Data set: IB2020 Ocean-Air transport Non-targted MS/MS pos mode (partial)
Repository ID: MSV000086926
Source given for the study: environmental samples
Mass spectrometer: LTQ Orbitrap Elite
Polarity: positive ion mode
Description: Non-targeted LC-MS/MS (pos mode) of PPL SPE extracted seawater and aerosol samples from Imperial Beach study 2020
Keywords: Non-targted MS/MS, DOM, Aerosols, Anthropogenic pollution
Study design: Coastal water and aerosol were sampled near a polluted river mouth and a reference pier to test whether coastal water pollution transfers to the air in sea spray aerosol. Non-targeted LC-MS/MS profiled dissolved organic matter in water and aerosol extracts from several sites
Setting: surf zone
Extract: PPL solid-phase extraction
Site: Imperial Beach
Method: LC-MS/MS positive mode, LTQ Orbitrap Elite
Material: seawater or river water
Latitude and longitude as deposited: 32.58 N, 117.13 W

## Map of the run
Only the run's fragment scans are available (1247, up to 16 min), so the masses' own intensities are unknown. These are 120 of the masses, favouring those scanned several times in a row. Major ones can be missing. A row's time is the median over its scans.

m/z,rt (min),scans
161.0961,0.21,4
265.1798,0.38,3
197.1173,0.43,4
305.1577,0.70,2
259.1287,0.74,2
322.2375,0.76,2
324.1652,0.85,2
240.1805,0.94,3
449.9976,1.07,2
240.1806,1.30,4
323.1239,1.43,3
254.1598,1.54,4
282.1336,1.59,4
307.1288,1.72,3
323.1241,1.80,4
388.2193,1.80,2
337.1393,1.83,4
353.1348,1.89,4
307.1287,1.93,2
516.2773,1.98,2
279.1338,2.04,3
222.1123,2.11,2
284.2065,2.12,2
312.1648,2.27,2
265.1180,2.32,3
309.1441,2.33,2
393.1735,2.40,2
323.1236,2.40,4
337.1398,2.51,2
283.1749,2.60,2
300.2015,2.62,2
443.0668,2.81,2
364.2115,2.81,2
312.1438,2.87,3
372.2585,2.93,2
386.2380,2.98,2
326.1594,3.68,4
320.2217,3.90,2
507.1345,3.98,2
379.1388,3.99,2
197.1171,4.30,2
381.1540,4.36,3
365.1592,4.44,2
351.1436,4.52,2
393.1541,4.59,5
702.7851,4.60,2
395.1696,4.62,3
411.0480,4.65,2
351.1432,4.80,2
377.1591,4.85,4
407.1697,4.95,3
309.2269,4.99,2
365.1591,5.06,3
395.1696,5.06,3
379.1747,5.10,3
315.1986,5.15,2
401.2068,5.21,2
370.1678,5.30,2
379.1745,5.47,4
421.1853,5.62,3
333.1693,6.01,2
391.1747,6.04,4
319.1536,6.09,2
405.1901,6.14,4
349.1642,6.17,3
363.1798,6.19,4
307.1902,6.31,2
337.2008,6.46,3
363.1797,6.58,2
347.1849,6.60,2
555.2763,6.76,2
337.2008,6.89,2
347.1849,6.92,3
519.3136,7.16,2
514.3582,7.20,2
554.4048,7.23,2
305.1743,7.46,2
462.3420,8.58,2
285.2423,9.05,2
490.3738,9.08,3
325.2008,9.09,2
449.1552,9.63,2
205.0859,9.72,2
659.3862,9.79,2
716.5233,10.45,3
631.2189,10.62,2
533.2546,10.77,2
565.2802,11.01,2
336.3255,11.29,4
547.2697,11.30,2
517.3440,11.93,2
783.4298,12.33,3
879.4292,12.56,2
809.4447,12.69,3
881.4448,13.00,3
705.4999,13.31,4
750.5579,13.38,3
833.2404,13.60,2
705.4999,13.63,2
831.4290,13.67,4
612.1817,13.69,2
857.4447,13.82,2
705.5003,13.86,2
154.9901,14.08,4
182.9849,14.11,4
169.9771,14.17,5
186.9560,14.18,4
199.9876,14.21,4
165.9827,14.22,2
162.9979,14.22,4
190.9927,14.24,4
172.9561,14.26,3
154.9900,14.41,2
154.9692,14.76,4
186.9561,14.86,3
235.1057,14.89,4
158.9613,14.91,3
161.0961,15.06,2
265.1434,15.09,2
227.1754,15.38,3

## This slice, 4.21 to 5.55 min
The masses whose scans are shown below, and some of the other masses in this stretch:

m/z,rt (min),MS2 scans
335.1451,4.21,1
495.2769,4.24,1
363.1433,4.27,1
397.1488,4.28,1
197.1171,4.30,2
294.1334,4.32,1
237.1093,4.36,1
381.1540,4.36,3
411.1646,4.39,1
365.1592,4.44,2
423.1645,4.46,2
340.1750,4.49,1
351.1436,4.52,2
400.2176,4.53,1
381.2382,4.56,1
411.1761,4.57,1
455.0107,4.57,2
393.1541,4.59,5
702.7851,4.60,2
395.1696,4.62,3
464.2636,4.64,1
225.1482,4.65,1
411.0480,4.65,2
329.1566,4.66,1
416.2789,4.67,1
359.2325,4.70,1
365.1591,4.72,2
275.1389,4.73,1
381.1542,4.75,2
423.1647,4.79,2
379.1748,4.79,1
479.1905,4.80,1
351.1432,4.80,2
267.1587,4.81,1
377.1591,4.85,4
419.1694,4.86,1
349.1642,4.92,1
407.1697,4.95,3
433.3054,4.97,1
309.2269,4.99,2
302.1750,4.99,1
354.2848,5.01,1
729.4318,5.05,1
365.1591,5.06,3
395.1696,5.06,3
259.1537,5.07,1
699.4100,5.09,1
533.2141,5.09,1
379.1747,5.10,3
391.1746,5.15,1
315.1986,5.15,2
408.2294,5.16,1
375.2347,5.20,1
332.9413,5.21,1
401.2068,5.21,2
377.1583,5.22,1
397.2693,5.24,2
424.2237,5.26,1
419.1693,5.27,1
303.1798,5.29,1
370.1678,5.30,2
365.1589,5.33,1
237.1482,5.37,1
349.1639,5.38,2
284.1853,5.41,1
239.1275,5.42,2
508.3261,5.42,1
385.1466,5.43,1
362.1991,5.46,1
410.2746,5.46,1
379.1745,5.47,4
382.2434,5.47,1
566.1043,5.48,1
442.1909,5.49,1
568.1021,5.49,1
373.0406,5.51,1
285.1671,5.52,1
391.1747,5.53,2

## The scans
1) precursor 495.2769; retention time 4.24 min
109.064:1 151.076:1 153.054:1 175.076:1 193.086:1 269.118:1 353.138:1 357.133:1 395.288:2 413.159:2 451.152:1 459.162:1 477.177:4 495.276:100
By mass alone: 153.054 C8H9O3+, 109.064 C7H9O+.

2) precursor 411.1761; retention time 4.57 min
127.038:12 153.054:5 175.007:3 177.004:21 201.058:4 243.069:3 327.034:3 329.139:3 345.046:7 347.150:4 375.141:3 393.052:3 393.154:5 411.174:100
By mass alone: 153.054 C8H9O3+, 127.038 C6H7O3+.

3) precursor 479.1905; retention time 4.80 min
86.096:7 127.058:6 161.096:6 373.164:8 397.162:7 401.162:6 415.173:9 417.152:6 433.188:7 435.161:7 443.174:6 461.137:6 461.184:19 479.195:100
Mass differences fit CH2O2 + H2O to 415.173. By mass alone: 86.096 C5H12N+.

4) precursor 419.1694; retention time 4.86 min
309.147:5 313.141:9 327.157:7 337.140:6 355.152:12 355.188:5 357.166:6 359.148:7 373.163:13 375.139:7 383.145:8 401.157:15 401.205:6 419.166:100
Mass differences fit H2O to 401.157, CH2O2 to 373.163, CH2O2 + H2O to 355.152.

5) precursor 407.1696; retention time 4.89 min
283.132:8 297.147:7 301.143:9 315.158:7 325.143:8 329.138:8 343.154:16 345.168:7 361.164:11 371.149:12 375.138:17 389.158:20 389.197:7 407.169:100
C21H27O8+; most likely C21H26O8 as [M+H]+. No structure assigned. Confidence 0.76.
Peaks: m/z 407.169 C21H27O8+ (precursor); m/z 389.158 C21H25O7+; m/z 361.164 C20H25O6+; m/z 345.168 C20H25O5+; m/z 343.154 C20H23O5+; m/z 329.138 C19H21O5+; m/z 325.143 C20H21O4+; m/z 315.158 C19H23O4+; m/z 301.143 C18H21O4+; m/z 297.147 C19H21O3+; m/z 283.132 C18H19O3+

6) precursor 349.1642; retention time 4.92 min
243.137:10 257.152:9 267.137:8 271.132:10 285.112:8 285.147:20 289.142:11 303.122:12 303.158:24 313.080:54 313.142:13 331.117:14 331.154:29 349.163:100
C19H25O6+; most likely C19H24O6 as [M+H]+. No structure assigned. Confidence 0.93.
Peaks: m/z 349.163 C19H25O6+ (precursor); m/z 331.154 C19H23O5+; m/z 313.142 C19H21O4+; m/z 303.158 C18H23O4+; m/z 303.122 C17H19O5+; m/z 289.142 C17H21O4+; m/z 285.147 C18H21O3+; m/z 285.112 C17H17O4+; m/z 271.132 C17H19O3+; m/z 267.137 C18H19O2+; m/z 257.152 C17H21O2+; m/z 243.137 C16H19O2+

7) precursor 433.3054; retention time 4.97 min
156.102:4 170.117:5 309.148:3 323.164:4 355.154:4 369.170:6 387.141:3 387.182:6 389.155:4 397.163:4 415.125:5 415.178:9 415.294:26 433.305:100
Best ion formula, uncertain: C25H41N2O4+. A better scan would help confirm this.

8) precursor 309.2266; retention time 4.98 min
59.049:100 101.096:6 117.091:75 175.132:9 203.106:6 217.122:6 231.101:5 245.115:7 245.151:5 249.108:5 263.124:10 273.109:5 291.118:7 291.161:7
C15H33O6+; most likely C15H32O6 as [M+H]+. No structure assigned. A better scan would help confirm this. Confidence 0.91.
Peaks: m/z 175.132 C9H19O3+; m/z 117.091 C6H13O2+; m/z 101.096 C6H13O+; m/z 59.049 C3H7O+

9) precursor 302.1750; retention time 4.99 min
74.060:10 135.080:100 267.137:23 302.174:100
[M+H]+ of C18H23NO3; best candidate, uncertain: 4-[2-[4-(3-amino-2-hydroxypropoxy)phenyl]propan-2-yl]phenol, CC(C)(c1ccc(O)cc1)c1ccc(OCC(O)CN)cc1. Confidence 0.61.
Peaks: m/z 302.174 C18H24NO3+ (precursor); m/z 267.137 C18H19O2+; m/z 135.080 C9H11O+; m/z 74.060 C3H8NO+
Structure candidates, most likely first: 4-[2-[4-(3-amino-2-hydroxypropoxy)phenyl]propan-2-yl]phenol, CC(C)(c1ccc(O)cc1)c1ccc(OCC(O)CN)cc1 as [M+H]+ (61%); 4-[2-[4-(oxiran-2-ylmethoxy)phenyl]propan-2-yl]phenol, CC(C)(c1ccc(O)cc1)c1ccc(OCC2CO2)cc1 as [M+NH4]+ (3%); none of these (36%)

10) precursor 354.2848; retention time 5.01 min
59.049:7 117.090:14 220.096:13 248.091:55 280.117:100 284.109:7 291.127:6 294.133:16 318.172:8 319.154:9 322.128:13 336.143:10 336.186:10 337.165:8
Composition C17H40NO6+; not identified further. A better scan would help confirm this. Some main peaks are unassigned, so the spectrum may be mixed.

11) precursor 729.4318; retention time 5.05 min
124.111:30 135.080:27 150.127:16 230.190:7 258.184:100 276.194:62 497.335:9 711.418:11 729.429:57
Tentative formulas, best first: C40H61N2O10+, score 0.66. The first would be C40H60N2O10 as [M+H]+. Assuming C40H61N2O10+: fragments: 711.418 C40H59N2O9+, 497.335 C30H45N2O4+, 276.194 C17H26NO2+, 258.184 C17H24NO+, 230.190 C16H24N+, 150.127 C10H16N+, 135.080 C9H11O+, 124.111 C8H14N+. Mass differences fit H2O to 711.418.

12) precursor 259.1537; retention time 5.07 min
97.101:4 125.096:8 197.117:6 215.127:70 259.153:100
C13H23O5+; most likely C13H22O5 as [M+H]+. No structure assigned. Confidence 0.78.
Peaks: m/z 259.153 C13H23O5+ (precursor); m/z 215.127 C11H19O4+; m/z 197.117 C11H17O3+; m/z 125.096 C8H13O+; m/z 97.101 C7H13+
Structure candidates, most likely first: 1,4,7-trioxacyclohexadecane-8,16-dione, O=C1CCCCCCCC(=O)OCCOCCO1 as [M+H]+ (54%); 9-[2-(2-hydroxyethoxy)ethoxy]-9-oxononanoic acid, O=C(O)CCCCCCCC(=O)OCCOCCO as [M+H-H2O]+ (5%); bis(2-hydroxyethyl) nonanedioate, O=C(CCCCCCCC(=O)OCCO)OCCO as [M+H-H2O]+ (4%); none of these (37%)

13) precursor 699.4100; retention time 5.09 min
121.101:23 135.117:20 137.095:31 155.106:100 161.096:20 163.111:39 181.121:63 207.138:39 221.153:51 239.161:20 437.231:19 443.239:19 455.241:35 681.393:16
Best ion formula, uncertain: C40H59O10+. Confidence 0.65.
Peaks: m/z 455.241 C27H35O6+; m/z 437.231 C27H33O5+; m/z 221.153 C14H21O2+; m/z 207.138 C13H19O2+; m/z 181.121 C11H17O2+; m/z 163.111 C11H15O+; m/z 161.096 C11H13O+; m/z 155.106 C9H15O2+; m/z 137.095 C9H13O+; m/z 135.117 C10H15+; m/z 121.101 C9H13+

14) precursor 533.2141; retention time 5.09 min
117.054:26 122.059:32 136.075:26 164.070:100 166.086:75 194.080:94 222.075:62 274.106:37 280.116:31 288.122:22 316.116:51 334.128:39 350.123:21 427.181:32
C26H33N2O10+; most likely C26H32N2O10 as [M+H]+. No structure assigned. Confidence 0.78.
Peaks: m/z 427.181 C20H29NO9+•; m/z 350.123 C17H20NO7+; m/z 334.128 C17H20NO6+; m/z 316.116 C17H18NO5+; m/z 288.122 C16H18NO4+; m/z 280.116 C14H18NO5+; m/z 274.106 C15H16NO4+; m/z 222.075 C11H12NO4+; m/z 194.080 C10H12NO3+; m/z 166.086 C9H12NO2+; m/z 164.070 C9H10NO2+; m/z 136.075 C8H10NO+; m/z 122.059 C7H8NO+; m/z 117.054 C5H9O3+
Structure candidates for C26H32N2O10 [M+H]+, most likely first: COC(=O)CN(CC(=O)OC)c1ccccc1OCCOc1ccccc1N(CC(=O)OC)CC(=O)OC (41%); none of these (59%)

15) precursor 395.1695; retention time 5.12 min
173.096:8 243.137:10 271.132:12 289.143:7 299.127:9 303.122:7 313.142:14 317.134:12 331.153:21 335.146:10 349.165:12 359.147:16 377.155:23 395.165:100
Mass differences fit 2 H2O to 359.147, CH2O2 + H2O to 331.153.

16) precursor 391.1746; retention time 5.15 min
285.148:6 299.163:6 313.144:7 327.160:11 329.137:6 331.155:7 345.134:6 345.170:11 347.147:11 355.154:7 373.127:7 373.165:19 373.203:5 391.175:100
Composition C21H27O7+; not identified further. A better scan would help confirm this.

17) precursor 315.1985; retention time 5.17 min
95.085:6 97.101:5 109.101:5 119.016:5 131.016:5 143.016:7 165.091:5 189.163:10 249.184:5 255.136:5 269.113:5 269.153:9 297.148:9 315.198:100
By mass alone: 109.101 C8H13+, 97.101 C7H13+, 95.085 C7H11+.

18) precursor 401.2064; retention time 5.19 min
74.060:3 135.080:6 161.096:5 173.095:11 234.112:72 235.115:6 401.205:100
C22H29N2O5+; most likely C22H28N2O5 as [M+H]+. No structure assigned. Confidence 0.87.
Peaks: m/z 401.205 C22H29N2O5+ (precursor); m/z 234.112 C13H16NO3+; m/z 173.095 C12H13O+; m/z 161.096 C11H13O+; m/z 135.080 C9H11O+; m/z 74.060 C3H8NO+
Structure candidates for C22H28N2O5 [M+H]+, most likely first: CC(Cc1ccc(OCC2CNC(=O)O2)cc1)NCC(O)COc1ccccc1 (in silico) (20%); none of these (80%)

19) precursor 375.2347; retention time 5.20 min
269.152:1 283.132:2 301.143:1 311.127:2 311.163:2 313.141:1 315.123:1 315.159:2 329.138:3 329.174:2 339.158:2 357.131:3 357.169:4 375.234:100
Composition C17H36NaO7+; not identified further. Another ion of the same compound would help confirm this.

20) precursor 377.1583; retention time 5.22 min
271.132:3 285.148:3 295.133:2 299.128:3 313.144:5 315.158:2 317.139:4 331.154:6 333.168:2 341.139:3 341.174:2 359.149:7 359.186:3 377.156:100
C20H25O7+; most likely C20H24O7 as [M+H]+. No structure assigned.

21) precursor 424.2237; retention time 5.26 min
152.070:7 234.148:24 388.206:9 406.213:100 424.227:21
C23H35ClNO4+; most likely C23H34ClNO4 as [M+H]+. No structure assigned. Confidence 0.89.
Peaks: m/z 424.227 C23H35ClNO4+ (precursor); m/z 406.213 C23H33ClNO3+; m/z 234.148 C14H20NO2+; m/z 152.070 C8H10NO2+

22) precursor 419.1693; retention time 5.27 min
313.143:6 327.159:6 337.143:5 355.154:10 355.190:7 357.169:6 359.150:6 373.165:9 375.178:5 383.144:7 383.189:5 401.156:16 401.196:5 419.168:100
Composition C22H27O8+; not identified further. A better scan would help confirm this.

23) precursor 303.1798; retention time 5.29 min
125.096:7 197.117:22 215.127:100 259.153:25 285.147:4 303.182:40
C15H27O6+; most likely C15H26O6 as [M+H]+. No structure assigned. Confidence 0.88.
Peaks: m/z 303.182 C15H27O6+ (precursor); m/z 259.153 C13H23O5+; m/z 215.127 C11H19O4+; m/z 197.117 C11H17O3+; m/z 125.096 C8H13O+
Structure candidates for C15H26O6 [M+H]+, most likely first: O=C1CCCCCCCC(=O)OCCOCCOCCO1 (in silico) (17%); none of these (83%)

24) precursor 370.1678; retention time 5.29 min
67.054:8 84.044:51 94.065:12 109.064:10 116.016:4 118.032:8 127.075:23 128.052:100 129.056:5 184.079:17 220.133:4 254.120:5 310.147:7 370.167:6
C18H28NO5S+; most likely C18H27NO5S as [M+H]+. No structure assigned. Confidence 0.84.
Peaks: m/z 370.167 C18H28NO5S+ (precursor); m/z 310.147 C16H24NO3S+; m/z 254.120 C13H20NO2S+; m/z 220.133 C13H18NO2+; m/z 184.079 C9H14NOS+; m/z 128.052 C6H10NS+; m/z 127.075 C7H11O2+; m/z 118.032 C4H8NOS+; m/z 116.016 C4H6NOS+; m/z 109.064 C7H9O+; m/z 94.065 C6H8N+; m/z 84.044 C4H6NO+; m/z 67.054 C5H7+

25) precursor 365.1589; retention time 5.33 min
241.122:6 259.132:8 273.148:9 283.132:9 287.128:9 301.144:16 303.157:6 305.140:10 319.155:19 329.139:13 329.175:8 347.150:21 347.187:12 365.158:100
C19H25O7+; most likely C19H24O7 as [M+H]+. No structure assigned.

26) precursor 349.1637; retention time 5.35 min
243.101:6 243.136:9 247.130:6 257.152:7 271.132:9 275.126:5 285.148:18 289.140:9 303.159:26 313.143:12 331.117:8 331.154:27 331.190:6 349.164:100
C19H25O6+; most likely C19H24O6 as [M+H]+. No structure assigned. Confidence 0.95.
Peaks: m/z 349.164 C19H25O6+ (precursor); m/z 313.143 C19H21O4+; m/z 303.159 C18H23O4+; m/z 285.148 C18H21O3+; m/z 271.132 C17H19O3+; m/z 257.152 C17H21O2+; m/z 243.136 C16H19O2+; m/z 243.101 C15H15O3+

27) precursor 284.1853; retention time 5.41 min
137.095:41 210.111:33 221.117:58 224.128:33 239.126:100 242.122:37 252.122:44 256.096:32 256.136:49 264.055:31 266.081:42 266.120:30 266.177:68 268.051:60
Composition C15H26NO4+; not identified further.

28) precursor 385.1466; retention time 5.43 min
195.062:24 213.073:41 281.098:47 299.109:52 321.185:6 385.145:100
[M+Na]+ of C16H26O9, probably CC(O)CC(=O)OC(C)CC(=O)OC(C)CC(=O)OC(C)CC(=O)O. Confidence 0.78.
Peaks: m/z 385.145 C16H26NaO9+ (precursor); m/z 299.109 C12H20NaO7+; m/z 281.098 C12H18NaO6+; m/z 213.073 C8H14NaO5+; m/z 195.062 C8H12NaO4+
Structure candidates for C16H26O9 [M+Na]+, most likely first: CC(O)CC(=O)OC(C)CC(=O)OC(C)CC(=O)OC(C)CC(=O)O (78%); none of these (22%)

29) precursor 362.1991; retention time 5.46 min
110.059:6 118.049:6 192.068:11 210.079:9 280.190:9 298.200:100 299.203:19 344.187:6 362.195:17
Best ion formula, uncertain: C17H32NO5S+. A better scan would help confirm this. Confidence 0.79.
Peaks: m/z 362.195 C17H32NO5S+ (precursor); m/z 344.187 C17H30NO4S+; m/z 298.200 C16H28NO4+; m/z 280.190 C16H26NO3+; m/z 210.079 C7H16NO4S+; m/z 192.068 C7H14NO3S+; m/z 118.049 C4H8NO3+; m/z 110.059 C6H8NO+

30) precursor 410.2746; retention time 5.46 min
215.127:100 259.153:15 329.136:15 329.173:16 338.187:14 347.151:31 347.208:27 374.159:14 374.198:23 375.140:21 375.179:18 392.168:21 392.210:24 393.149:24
Best ion formula, uncertain: C19H40NO8+. A better scan would help confirm this.

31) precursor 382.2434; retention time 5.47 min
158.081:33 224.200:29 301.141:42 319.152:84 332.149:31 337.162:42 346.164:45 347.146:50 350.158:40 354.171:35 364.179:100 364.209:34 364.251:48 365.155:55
By mass alone: 158.081 C7H12NO3+.

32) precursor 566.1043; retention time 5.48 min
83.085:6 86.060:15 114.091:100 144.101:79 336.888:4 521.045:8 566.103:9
By mass alone: 144.101 C7H14NO2+, 114.091 C6H12NO+, 86.060 C4H8NO+, 83.085 C6H11+.

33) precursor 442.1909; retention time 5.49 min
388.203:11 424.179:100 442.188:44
Tentative formulas, best first: C23H34Cl2NO3+, score 0.19. Mass differences fit H2O to 424.179.

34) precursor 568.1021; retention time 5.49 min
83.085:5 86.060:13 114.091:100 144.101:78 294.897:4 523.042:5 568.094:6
Tentative formulas, best first: C15H27N3O18P+, score 0.09. By mass alone: 144.101 C7H14NO2+, 114.091 C6H12NO+, 86.060 C4H8NO+, 83.085 C6H11+.

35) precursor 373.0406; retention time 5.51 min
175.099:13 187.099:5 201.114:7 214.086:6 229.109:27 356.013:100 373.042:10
Tentative formulas, best first: C18H14ClN2O3S+, score 0.44. Mass differences fit NH3 to 356.013.

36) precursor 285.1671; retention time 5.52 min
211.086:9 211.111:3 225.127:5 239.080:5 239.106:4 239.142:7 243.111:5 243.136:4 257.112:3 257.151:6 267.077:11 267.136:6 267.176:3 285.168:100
No confident match or formula.

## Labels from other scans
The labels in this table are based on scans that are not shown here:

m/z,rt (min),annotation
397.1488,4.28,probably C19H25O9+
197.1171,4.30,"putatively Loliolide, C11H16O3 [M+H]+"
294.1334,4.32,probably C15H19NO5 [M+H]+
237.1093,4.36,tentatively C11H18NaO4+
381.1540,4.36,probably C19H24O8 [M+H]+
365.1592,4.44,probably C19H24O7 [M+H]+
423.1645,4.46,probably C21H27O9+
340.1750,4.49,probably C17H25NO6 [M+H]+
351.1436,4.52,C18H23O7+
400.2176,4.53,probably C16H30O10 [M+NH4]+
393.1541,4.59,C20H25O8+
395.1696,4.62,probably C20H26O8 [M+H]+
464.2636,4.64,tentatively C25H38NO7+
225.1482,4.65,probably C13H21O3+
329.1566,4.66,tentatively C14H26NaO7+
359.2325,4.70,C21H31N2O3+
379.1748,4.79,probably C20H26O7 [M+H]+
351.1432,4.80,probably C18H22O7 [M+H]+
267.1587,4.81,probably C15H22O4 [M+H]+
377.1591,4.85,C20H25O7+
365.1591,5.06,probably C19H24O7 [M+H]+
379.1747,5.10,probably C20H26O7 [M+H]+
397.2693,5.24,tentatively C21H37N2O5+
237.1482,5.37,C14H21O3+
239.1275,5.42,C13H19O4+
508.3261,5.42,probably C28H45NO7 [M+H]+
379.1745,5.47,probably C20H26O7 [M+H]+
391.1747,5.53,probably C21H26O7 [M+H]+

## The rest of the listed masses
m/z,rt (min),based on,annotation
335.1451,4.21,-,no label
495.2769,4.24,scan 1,no label
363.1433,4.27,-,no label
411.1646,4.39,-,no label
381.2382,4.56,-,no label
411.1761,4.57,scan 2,no label
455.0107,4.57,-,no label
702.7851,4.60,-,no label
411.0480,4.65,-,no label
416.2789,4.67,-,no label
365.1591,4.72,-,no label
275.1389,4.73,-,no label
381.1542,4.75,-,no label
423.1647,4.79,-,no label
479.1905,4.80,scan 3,no label
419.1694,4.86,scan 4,no label
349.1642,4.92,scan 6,probably C19H24O6 [M+H]+
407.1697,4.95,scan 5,probably C21H26O8 [M+H]+
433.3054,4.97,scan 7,tentatively C25H41N2O4+
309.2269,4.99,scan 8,probably C15H32O6 [M+H]+
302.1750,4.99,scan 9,"tentatively 4-[2-[4-(3-amino-2-hydroxypropoxy)phenyl]propan-2-yl]phenol, C18H23NO3 [M+H]+, usually a lab contaminant"
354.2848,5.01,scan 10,probably C17H40NO6+ (the spectrum may be mixed)
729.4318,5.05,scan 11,no label
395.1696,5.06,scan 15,no label
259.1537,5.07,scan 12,probably C13H22O5 [M+H]+
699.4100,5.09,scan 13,tentatively C40H59O10+
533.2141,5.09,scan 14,probably C26H32N2O10 [M+H]+
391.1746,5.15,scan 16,probably C21H27O7+
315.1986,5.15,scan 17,no label
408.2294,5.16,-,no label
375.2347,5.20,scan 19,probably C17H36NaO7+
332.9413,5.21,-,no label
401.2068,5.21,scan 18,probably C22H28N2O5 [M+H]+
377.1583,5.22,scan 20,probably C20H24O7 [M+H]+
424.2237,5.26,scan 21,probably C23H34ClNO4 [M+H]+
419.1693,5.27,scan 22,probably C22H27O8+
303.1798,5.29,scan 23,probably C15H26O6 [M+H]+
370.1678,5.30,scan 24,probably C18H27NO5S [M+H]+
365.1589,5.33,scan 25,probably C19H24O7 [M+H]+
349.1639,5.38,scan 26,probably C19H24O6 [M+H]+
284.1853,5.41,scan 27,probably C15H26NO4+
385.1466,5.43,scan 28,"likely CC(O)CC(=O)OC(C)CC(=O)OC(C)CC(=O)OC(C)CC(=O)O, C16H26O9 [M+Na]+"
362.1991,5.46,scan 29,tentatively C17H32NO5S+
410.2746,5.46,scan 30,tentatively C19H40NO8+
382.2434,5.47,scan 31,no label
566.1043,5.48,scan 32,no label
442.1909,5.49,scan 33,no label
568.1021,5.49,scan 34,no label
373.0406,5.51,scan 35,no label
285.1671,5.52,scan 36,no label